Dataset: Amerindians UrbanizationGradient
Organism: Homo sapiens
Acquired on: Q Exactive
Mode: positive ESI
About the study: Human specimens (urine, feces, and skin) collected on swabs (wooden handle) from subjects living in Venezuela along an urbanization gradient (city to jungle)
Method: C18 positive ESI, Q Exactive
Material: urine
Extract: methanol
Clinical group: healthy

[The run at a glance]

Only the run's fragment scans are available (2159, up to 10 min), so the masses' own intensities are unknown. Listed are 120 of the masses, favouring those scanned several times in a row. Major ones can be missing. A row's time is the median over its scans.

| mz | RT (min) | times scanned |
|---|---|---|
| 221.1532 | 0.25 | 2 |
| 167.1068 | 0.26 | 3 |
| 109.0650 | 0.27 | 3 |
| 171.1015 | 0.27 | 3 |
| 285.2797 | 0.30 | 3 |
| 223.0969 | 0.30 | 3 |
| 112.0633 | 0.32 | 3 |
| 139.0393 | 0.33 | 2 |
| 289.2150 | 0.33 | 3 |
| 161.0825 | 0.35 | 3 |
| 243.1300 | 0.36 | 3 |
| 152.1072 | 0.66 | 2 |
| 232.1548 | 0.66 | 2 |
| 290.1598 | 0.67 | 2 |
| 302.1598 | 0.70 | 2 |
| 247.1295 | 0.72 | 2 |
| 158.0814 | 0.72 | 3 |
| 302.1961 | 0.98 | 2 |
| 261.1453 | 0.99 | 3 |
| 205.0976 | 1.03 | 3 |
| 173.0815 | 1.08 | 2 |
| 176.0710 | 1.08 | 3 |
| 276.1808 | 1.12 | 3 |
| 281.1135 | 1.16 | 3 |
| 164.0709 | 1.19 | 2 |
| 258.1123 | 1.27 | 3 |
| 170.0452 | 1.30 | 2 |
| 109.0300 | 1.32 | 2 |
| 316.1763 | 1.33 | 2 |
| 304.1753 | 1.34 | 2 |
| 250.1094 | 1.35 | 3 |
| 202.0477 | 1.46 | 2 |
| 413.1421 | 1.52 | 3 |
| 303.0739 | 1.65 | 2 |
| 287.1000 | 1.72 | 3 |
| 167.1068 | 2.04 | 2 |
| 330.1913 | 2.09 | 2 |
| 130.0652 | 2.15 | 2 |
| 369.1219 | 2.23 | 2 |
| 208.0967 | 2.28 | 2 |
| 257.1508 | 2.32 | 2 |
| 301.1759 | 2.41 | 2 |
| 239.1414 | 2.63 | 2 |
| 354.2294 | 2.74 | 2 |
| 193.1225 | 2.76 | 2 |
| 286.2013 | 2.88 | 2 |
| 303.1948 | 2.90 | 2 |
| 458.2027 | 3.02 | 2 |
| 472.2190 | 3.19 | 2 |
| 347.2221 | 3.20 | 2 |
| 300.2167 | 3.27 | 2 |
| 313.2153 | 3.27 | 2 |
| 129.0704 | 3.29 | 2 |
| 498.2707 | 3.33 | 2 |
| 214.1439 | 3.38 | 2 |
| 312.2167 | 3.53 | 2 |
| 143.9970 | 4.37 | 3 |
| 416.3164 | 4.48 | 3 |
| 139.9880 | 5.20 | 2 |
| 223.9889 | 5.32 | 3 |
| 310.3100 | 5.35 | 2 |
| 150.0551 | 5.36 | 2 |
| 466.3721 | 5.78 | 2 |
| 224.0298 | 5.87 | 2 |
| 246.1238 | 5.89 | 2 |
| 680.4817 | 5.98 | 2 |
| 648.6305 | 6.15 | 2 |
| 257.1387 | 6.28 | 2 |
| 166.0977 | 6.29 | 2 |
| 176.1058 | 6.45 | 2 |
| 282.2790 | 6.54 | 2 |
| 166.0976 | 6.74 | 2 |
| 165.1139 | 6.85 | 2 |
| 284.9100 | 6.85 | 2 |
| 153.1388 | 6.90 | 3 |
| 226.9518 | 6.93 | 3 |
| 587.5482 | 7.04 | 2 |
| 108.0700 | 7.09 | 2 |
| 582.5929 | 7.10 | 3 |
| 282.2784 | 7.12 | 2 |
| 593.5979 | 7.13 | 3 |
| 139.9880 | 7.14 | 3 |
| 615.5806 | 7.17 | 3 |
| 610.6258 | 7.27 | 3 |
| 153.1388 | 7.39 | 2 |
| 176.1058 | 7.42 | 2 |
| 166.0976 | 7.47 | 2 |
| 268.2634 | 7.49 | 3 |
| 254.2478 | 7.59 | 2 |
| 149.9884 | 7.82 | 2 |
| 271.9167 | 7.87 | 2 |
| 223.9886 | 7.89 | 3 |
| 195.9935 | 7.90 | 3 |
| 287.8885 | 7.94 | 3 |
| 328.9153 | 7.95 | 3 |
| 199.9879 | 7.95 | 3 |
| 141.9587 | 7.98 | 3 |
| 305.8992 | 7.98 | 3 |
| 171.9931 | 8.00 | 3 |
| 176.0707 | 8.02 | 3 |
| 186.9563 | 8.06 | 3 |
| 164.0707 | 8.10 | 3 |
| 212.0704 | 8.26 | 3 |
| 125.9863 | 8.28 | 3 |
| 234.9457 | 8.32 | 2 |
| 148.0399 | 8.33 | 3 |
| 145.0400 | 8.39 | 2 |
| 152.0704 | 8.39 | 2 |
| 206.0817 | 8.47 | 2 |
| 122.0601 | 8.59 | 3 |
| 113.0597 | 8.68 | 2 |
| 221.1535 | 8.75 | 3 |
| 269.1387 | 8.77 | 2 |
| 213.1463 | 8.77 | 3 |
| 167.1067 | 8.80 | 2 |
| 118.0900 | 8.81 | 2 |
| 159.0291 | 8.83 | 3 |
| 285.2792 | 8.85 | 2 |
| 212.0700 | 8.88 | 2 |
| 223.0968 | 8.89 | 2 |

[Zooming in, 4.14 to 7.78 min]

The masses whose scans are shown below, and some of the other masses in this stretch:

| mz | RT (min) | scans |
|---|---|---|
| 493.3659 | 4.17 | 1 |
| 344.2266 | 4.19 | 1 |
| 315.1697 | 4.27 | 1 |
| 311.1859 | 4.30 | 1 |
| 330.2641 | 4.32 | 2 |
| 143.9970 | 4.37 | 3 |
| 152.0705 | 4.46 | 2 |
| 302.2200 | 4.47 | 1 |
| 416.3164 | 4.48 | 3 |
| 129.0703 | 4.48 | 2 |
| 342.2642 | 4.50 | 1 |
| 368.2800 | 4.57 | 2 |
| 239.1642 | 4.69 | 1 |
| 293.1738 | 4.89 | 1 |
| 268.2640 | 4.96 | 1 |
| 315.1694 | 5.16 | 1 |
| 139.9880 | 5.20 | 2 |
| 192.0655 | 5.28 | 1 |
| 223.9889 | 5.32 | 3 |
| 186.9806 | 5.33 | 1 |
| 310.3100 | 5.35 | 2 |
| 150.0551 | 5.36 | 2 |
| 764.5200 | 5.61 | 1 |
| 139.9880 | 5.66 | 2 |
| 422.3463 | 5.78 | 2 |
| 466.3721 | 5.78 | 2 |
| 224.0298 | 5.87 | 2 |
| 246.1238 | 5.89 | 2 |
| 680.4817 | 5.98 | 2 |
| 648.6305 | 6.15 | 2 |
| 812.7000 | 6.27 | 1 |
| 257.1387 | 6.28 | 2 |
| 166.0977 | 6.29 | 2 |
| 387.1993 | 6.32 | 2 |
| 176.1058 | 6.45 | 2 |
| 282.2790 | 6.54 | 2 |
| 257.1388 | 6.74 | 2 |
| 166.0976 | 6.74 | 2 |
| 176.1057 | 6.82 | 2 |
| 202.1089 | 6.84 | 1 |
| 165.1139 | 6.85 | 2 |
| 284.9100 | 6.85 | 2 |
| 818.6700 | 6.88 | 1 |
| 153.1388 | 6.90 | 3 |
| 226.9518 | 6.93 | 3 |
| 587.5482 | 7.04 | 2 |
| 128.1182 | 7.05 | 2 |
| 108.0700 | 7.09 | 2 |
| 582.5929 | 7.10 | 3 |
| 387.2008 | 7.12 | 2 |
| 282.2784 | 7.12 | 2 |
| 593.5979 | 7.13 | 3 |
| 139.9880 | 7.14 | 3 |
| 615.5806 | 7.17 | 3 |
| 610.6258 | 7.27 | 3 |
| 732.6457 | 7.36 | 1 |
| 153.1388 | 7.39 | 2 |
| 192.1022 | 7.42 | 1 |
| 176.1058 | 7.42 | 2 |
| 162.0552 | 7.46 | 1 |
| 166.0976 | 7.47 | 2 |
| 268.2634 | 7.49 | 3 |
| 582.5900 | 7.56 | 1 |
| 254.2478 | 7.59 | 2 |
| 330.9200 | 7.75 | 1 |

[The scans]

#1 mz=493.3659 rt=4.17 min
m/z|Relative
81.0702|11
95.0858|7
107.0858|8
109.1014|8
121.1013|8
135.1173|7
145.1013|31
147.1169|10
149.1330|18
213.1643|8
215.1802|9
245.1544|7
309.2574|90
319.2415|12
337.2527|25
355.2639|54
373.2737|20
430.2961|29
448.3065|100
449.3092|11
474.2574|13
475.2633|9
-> Likely formula C28H45NO5 ([M+NH4]+, ion C28H49N2O5+).
Peak formulas, by exact mass:
  m/z 81.0702 C6H9+
  m/z 95.0858 C7H11+
  m/z 107.0858 C8H11+
  m/z 109.1014 C8H13+
  m/z 121.1013 C9H13+
  m/z 135.1173 C10H15+
  m/z 145.1013 C11H13+
  m/z 147.1169 C11H15+
  m/z 149.1330 C11H17+
  m/z 213.1643 C16H21+
  m/z 215.1802 C16H23+
  m/z 245.1544 C16H21O2+
  m/z 373.2737 C24H37O3+
  m/z 430.2961 C26H40NO4+
  m/z 448.3065 C26H42NO5+

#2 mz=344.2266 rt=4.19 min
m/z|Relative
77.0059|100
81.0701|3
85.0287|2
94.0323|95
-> The ion is C18H34NO3S+.
Peak formulas, by exact mass:
  m/z 77.0059 C2H5OS+
  m/z 94.0323 C2H8NOS+

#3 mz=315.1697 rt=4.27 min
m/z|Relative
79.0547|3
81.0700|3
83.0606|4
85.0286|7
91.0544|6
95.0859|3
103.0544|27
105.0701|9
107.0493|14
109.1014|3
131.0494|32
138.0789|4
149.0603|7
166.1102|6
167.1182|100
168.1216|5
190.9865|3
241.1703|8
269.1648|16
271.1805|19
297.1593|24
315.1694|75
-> C18H23N2O3+ fits the precursor's mass; [M+H]+ of C18H22N2O3. Structure not assigned.
Peak formulas, by exact mass:
  m/z 85.0286 C4H5O2+
  m/z 91.0544 C7H7+
  m/z 103.0544 C8H7+
  m/z 105.0701 C8H9+
  m/z 107.0493 C7H7O+
  m/z 131.0494 C9H7O+
  m/z 149.0603 C9H9O2+
  m/z 167.1182 C9H15N2O+
  m/z 241.1703 C16H21N2+
  m/z 269.1648 C17H21N2O+
  m/z 271.1805 C17H23N2O+
  m/z 297.1593 C18H21N2O2+
  m/z 315.1694 precursor

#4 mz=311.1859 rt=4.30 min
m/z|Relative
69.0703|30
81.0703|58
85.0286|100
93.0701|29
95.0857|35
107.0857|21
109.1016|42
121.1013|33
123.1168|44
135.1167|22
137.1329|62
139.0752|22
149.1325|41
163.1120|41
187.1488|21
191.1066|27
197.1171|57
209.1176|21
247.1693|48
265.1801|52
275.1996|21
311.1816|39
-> Tentative composition C17H27O5+. Possibly formed in the source.
Peak formulas, by exact mass:
  m/z 69.0703 C5H9+
  m/z 81.0703 C6H9+
  m/z 85.0286 C4H5O2+
  m/z 93.0701 C7H9+
  m/z 95.0857 C7H11+
  m/z 107.0857 C8H11+
  m/z 109.1016 C8H13+
  m/z 121.1013 C9H13+
  m/z 123.1168 C9H15+
  m/z 135.1167 C10H15+
  m/z 137.1329 C10H17+
  m/z 139.0752 C8H11O2+
  m/z 149.1325 C11H17+
  m/z 163.1120 C11H15O+
  m/z 187.1488 C14H19+
  m/z 191.1066 C12H15O2+
  m/z 197.1171 C11H17O3+
  m/z 209.1176 C12H17O3+
  m/z 247.1693 C16H23O2+
  m/z 265.1801 C16H25O3+

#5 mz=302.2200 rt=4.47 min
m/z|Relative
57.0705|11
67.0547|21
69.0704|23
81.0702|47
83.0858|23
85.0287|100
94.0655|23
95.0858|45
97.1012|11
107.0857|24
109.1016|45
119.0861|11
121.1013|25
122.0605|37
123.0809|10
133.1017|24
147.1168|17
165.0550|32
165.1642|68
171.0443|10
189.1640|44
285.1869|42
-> Fragments with one fitting formula: 165.1642 C12H21+, 147.1168 C11H15+, 133.1017 C10H13+, 123.0809 C8H11O+, 122.0605 C7H8NO+, 121.1013 C9H13+, 119.0861 C9H11+, 109.1016 C8H13+, 107.0857 C8H11+, 97.1012 C7H13+, 95.0858 C7H11+, 94.0655 C6H8N+, 85.0287 C4H5O2+, 83.0858 C6H11+, 81.0702 C6H9+, 69.0704 C5H9+, 67.0547 C5H7+, 57.0705 C4H9+.

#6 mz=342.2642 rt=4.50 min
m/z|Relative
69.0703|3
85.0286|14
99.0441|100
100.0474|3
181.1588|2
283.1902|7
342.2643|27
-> The ion is C19H36NO4+. Class: Fatty Acyls.
Peak formulas, by exact mass:
  m/z 85.0286 C4H5O2+
  m/z 99.0441 C5H7O2+
  m/z 283.1902 C16H27O4+
  m/z 342.2643 precursor

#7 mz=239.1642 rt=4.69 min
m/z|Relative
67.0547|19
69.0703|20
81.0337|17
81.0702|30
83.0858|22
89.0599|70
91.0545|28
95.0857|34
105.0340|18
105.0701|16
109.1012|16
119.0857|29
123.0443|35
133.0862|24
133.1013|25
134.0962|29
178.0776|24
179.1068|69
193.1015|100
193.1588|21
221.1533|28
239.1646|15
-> The ion is C14H23O3+.
Peak formulas, by exact mass:
  m/z 67.0547 C5H7+
  m/z 69.0703 C5H9+
  m/z 81.0337 C5H5O+
  m/z 81.0702 C6H9+
  m/z 83.0858 C6H11+
  m/z 91.0545 C7H7+
  m/z 95.0857 C7H11+
  m/z 105.0340 C7H5O+
  m/z 105.0701 C8H9+
  m/z 109.1012 C8H13+
  m/z 119.0857 C9H11+
  m/z 123.0443 C7H7O2+
  m/z 133.1013 C10H13+
  m/z 179.1068 C11H15O2+
  m/z 193.1588 C13H21O+
  m/z 221.1533 C14H21O2+
  m/z 239.1646 precursor

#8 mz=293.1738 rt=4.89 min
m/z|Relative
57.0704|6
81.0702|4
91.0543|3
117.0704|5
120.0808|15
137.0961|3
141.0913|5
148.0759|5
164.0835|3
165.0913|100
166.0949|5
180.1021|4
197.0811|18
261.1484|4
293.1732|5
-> Level 3: related to the [M+H]+ ion of 5'-Carboxy-alpha-chromanol, Cc1c(C)c2c(c(C)c1O)CCC(C)(CCCC(C)C(=O)O)O2, with -C2H4 (-28.0313 Da). (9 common, 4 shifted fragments) Ion C17H25O4+, neutral C17H24O4. The formula is firmer than the structure.
Peak formulas, by exact mass:
  m/z 57.0704 C4H9+
  m/z 81.0702 C6H9+
  m/z 91.0543 C7H7+
  m/z 117.0704 C9H9+
  m/z 137.0961 C9H13O+
  m/z 165.0913 C10H13O2+
  m/z 197.0811 C10H13O4+
  m/z 293.1732 precursor

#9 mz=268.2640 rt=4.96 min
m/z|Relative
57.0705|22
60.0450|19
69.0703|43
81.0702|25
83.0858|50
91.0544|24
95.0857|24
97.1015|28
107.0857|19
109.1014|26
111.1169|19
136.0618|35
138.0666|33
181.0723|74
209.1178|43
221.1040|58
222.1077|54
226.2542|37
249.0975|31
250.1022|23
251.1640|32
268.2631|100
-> Tentative composition C17H34NO+. A better scan would help confirm this.

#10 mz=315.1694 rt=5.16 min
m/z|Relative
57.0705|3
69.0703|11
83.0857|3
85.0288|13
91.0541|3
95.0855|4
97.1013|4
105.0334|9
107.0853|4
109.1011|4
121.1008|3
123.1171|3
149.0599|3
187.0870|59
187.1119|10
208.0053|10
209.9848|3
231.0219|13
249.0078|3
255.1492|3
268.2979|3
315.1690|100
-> Fragments with one fitting formula: 109.1011 C8H13+, 107.0853 C8H11+, 97.1013 C7H13+, 95.0855 C7H11+, 85.0288 C4H5O2+, 69.0703 C5H9+, 57.0705 C4H9+. Candidate ion formulas, none certain: C18H23N2O3+ 0.11.

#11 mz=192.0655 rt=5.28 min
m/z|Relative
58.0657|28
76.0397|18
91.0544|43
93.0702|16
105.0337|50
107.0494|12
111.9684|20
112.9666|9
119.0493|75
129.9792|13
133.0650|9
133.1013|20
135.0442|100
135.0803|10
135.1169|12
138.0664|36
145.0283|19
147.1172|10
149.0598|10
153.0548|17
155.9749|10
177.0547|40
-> Likely formula C10H9NO3 ([M+H]+, ion C10H10NO3+).
Peak formulas, by exact mass:
  m/z 76.0397 C2H6NO2+
  m/z 91.0544 C7H7+
  m/z 93.0702 C7H9+
  m/z 105.0337 C7H5O+
  m/z 107.0494 C7H7O+
  m/z 119.0493 C8H7O+
  m/z 133.0650 C9H9O+
  m/z 135.0442 C8H7O2+
  m/z 145.0283 C9H5O2+
  m/z 149.0598 C9H9O2+
  m/z 153.0548 C8H9O3+

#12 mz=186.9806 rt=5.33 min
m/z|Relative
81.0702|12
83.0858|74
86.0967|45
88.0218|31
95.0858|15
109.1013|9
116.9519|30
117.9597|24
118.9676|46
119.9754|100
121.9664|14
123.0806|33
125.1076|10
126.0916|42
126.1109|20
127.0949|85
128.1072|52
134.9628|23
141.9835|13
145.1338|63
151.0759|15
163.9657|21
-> Unassigned.

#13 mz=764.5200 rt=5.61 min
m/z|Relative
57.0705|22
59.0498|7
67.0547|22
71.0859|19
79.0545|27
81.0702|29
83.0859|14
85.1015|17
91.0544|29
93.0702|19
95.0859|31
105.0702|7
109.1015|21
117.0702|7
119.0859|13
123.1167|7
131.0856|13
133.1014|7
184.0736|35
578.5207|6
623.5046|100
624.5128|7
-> The ion is C43H75NO8P+. Class: Glycerophospholipids.
Peak formulas, by exact mass:
  m/z 57.0705 C4H9+
  m/z 59.0498 C3H7O+
  m/z 67.0547 C5H7+
  m/z 71.0859 C5H11+
  m/z 79.0545 C6H7+
  m/z 81.0702 C6H9+
  m/z 83.0859 C6H11+
  m/z 85.1015 C6H13+
  m/z 91.0544 C7H7+
  m/z 93.0702 C7H9+
  m/z 95.0859 C7H11+
  m/z 105.0702 C8H9+
  m/z 109.1015 C8H13+
  m/z 117.0702 C9H9+
  m/z 119.0859 C9H11+
  m/z 123.1167 C9H15+
  m/z 131.0856 C10H11+
  m/z 133.1014 C10H13+
  m/z 184.0736 C5H15NO4P+
  m/z 623.5046 C41H67O4+
  m/z 624.5128 C37H71NO4P+

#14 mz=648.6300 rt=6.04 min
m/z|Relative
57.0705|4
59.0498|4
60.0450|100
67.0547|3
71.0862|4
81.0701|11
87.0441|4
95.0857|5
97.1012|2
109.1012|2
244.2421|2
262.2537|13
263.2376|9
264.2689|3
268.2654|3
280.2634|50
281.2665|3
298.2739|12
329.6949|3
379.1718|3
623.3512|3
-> The ion is C42H82NO3+.
Peak formulas, by exact mass:
  m/z 59.0498 C3H7O+
  m/z 60.0450 C2H6NO+
  m/z 81.0701 C6H9+
  m/z 95.0857 C7H11+
  m/z 262.2537 C18H32N+
  m/z 263.2376 C18H31O+
  m/z 280.2634 C18H34NO+
  m/z 298.2739 C18H36NO2+

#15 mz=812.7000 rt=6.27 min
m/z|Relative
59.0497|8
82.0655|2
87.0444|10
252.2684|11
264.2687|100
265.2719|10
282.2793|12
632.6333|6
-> Fragments are those of a hexosylceramide. Mass fits HexCer 18:1;O2/24:0, C48H93NO8, as [M+H]+.
Peak formulas, by exact mass:
  m/z 59.0497 C3H7O+
  m/z 87.0444 C4H7O2+
  m/z 252.2684 C17H34N+
  m/z 264.2687 C18H34N+
  m/z 282.2793 C18H36NO+
  m/z 632.6333 C42H82NO2+

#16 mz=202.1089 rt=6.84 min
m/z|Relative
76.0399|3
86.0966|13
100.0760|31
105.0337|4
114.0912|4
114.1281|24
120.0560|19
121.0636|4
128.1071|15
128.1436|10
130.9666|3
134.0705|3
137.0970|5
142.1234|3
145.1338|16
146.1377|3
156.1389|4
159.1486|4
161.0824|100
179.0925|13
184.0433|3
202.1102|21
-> The ion is C10H12N5+. A better scan would help confirm this.
Peak formulas, by exact mass:
  m/z 120.0560 C6H6N3+
  m/z 161.0824 C8H9N4+
  m/z 202.1102 precursor

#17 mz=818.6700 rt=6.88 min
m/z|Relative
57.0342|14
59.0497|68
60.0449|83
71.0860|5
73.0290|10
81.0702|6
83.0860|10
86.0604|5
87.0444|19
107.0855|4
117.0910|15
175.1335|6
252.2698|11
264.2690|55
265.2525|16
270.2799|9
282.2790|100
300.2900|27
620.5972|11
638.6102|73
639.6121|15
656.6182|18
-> Likely formula C46H91NO10 ([M+H]+, ion C46H92NO10+).
Peak formulas, by exact mass:
  m/z 57.0342 C3H5O+
  m/z 59.0497 C3H7O+
  m/z 60.0449 C2H6NO+
  m/z 71.0860 C5H11+
  m/z 73.0290 C3H5O2+
  m/z 81.0702 C6H9+
  m/z 83.0860 C6H11+
  m/z 86.0604 C4H8NO+
  m/z 87.0444 C4H7O2+
  m/z 107.0855 C8H11+
  m/z 117.0910 C6H13O2+
  m/z 175.1335 C9H19O3+
  m/z 252.2698 C17H34N+
  m/z 264.2690 C18H34N+
  m/z 265.2525 C18H33O+
  m/z 270.2799 C17H36NO+
  m/z 282.2790 C18H36NO+
  m/z 300.2900 C18H38NO2+
  m/z 620.5972 C40H78NO3+
  m/z 638.6102 C40H80NO4+
  m/z 656.6182 C40H82NO5+

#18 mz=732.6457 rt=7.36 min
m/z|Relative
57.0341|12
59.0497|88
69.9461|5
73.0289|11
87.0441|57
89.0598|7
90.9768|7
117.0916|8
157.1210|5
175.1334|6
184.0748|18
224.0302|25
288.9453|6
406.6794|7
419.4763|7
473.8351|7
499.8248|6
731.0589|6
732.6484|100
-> Fragments with one fitting formula: 117.0916 C6H13O2+, 89.0598 C4H9O2+, 87.0441 C4H7O2+, 73.0289 C3H5O2+, 59.0497 C3H7O+, 57.0341 C3H5O+.

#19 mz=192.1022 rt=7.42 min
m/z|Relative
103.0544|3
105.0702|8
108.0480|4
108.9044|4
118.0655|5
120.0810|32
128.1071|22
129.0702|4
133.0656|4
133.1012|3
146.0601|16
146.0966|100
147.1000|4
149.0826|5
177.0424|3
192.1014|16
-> Level 3: related to the [M+H]+ ion of 2-Hydroxy-N-phenylpropanamide, CC(O)C(=O)Nc1ccccc1, with +C2H2 (+26.0157 Da). (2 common, 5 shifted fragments) Formula C11H13NO2, [M+H]+. The link is tentative.
Peak formulas, by exact mass:
  m/z 103.0544 C8H7+
  m/z 105.0702 C8H9+
  m/z 118.0655 C8H8N+
  m/z 120.0810 C8H10N+
  m/z 129.0702 C10H9+
  m/z 146.0601 C9H8NO+
  m/z 146.0966 C10H12N+
  m/z 192.1014 precursor

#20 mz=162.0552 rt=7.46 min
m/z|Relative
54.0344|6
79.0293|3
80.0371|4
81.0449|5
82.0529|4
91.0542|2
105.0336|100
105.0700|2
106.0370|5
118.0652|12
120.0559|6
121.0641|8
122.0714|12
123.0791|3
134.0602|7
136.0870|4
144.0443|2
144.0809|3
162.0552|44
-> The ion is C9H8NO2+. A better scan would help confirm this.
Peak formulas, by exact mass:
  m/z 54.0344 C3H4N+
  m/z 105.0336 C7H5O+
  m/z 118.0652 C8H8N+
  m/z 134.0602 C8H8NO+
  m/z 162.0552 precursor

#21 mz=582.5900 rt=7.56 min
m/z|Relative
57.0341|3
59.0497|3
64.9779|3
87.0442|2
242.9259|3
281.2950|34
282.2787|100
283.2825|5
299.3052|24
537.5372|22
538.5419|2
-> [M+NH4]+ of C36H72N2O2; probably N-[2-(hexadecanoylamino)ethyl]octadecanamide, CCCCCCCCCCCCCCCCCC(=O)NCCNC(=O)CCCCCCCCCCCCCCC or a near isomer.
Peak formulas, by exact mass:
  m/z 281.2950 C18H37N2+
  m/z 282.2787 C18H36NO+
  m/z 299.3052 C18H39N2O+
  m/z 537.5372 C34H69N2O2+

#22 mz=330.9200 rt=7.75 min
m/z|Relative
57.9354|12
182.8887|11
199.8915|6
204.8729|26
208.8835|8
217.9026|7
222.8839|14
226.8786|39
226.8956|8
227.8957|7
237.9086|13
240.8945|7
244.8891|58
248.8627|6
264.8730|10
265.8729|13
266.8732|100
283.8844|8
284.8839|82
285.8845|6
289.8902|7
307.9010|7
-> Likely inorganic or metal-containing ion.

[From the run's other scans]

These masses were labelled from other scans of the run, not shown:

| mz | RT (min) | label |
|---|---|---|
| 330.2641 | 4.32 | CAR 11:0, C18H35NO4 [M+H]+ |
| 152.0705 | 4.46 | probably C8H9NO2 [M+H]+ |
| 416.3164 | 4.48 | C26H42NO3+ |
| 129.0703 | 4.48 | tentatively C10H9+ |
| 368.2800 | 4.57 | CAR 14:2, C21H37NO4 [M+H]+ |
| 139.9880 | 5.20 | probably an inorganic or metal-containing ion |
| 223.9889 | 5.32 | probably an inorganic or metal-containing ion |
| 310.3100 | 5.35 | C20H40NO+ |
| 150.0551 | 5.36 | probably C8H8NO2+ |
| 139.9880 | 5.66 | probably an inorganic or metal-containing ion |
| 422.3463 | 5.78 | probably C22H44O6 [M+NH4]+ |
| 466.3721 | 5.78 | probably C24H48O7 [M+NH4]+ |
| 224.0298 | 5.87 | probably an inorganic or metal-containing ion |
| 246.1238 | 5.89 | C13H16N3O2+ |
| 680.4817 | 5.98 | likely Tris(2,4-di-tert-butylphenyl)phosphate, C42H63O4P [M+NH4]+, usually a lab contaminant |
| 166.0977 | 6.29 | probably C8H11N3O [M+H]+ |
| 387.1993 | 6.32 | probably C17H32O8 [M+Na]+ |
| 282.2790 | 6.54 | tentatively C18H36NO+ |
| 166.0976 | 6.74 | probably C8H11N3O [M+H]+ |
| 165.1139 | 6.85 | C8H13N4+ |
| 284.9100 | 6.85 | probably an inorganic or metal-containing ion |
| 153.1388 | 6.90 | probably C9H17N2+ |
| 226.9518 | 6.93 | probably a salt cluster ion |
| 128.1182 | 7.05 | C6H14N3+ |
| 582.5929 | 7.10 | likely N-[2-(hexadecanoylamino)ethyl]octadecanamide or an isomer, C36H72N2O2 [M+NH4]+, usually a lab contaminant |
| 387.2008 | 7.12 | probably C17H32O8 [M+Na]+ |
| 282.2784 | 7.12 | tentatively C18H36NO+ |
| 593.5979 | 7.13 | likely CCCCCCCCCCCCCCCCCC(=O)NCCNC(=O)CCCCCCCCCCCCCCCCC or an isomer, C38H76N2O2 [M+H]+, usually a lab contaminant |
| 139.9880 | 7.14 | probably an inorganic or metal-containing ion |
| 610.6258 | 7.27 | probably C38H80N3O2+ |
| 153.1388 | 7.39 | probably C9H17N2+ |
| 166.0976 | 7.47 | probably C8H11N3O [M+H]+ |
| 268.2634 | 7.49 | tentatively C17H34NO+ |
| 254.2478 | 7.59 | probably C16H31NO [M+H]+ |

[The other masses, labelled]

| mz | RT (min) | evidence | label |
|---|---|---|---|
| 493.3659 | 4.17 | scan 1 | probably C28H45NO5 [M+NH4]+ |
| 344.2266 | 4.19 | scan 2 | C18H34NO3S+ |
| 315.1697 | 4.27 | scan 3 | probably C18H22N2O3 [M+H]+ |
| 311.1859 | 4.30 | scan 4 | tentatively C17H27O5+ |
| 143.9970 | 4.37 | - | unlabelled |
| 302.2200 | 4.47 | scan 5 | unlabelled |
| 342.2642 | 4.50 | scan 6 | C19H36NO4+ |
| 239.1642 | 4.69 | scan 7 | C14H23O3+ |
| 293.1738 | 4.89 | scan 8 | probably C17H24O4 [M+H]+ |
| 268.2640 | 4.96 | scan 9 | tentatively C17H34NO+ |
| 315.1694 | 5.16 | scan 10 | unlabelled |
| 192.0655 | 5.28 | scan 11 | probably C10H9NO3 [M+H]+ |
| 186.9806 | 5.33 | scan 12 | unlabelled |
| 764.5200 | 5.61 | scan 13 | C43H75NO8P+ |
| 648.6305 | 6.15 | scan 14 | C42H82NO3+ |
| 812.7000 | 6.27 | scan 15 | HexCer 18:1;O2/24:0, C48H93NO8 [M+H]+ |
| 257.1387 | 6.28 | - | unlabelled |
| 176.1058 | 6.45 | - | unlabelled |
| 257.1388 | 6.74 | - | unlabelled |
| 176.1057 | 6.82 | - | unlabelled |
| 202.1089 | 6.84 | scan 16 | probably C10H12N5+ |
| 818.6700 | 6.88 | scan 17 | probably C46H91NO10 [M+H]+ |
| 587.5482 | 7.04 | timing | probably [M+Na]+ of the molecule that gives 582.5929 (likely N-[2-(hexadecanoylamino)ethyl]octadecanamide or an isomer), usually a lab contaminant |
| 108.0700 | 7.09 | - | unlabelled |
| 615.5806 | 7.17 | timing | probably [M+Na]+ of the molecule that gives 593.5979 (C38H76N2O2), usually a lab contaminant |
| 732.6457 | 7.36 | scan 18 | unlabelled |
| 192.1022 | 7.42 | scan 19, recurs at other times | probably C11H13NO2 [M+H]+ (perhaps background, or a peak's tail) |
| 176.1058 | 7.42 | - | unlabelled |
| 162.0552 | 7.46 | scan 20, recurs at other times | probably C9H8NO2+ (perhaps background, or a peak's tail) |
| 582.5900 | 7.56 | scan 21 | likely N-[2-(hexadecanoylamino)ethyl]octadecanamide or an isomer, C36H72N2O2 [M+NH4]+, usually a lab contaminant |
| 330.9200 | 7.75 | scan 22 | probably an inorganic or metal-containing ion |

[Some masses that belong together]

- At 7.10 min, 2 masses probably come from one molecule, likely N-[2-(hexadecanoylamino)ethyl]octadecanamide or an isomer (C36H72N2O2), usually a lab contaminant: 582.5929 [M+NH4]+ and 587.5482 [M+Na]+.
- At 7.13 min, 2 masses probably come from one molecule, likely CCCCCCCCCCCCCCCCCC(=O)NCCNC(=O)CCCCCCCCCCCCCCCCC or an isomer (C38H76N2O2), usually a lab contaminant: 593.5979 [M+H]+ and 615.5806 [M+Na]+.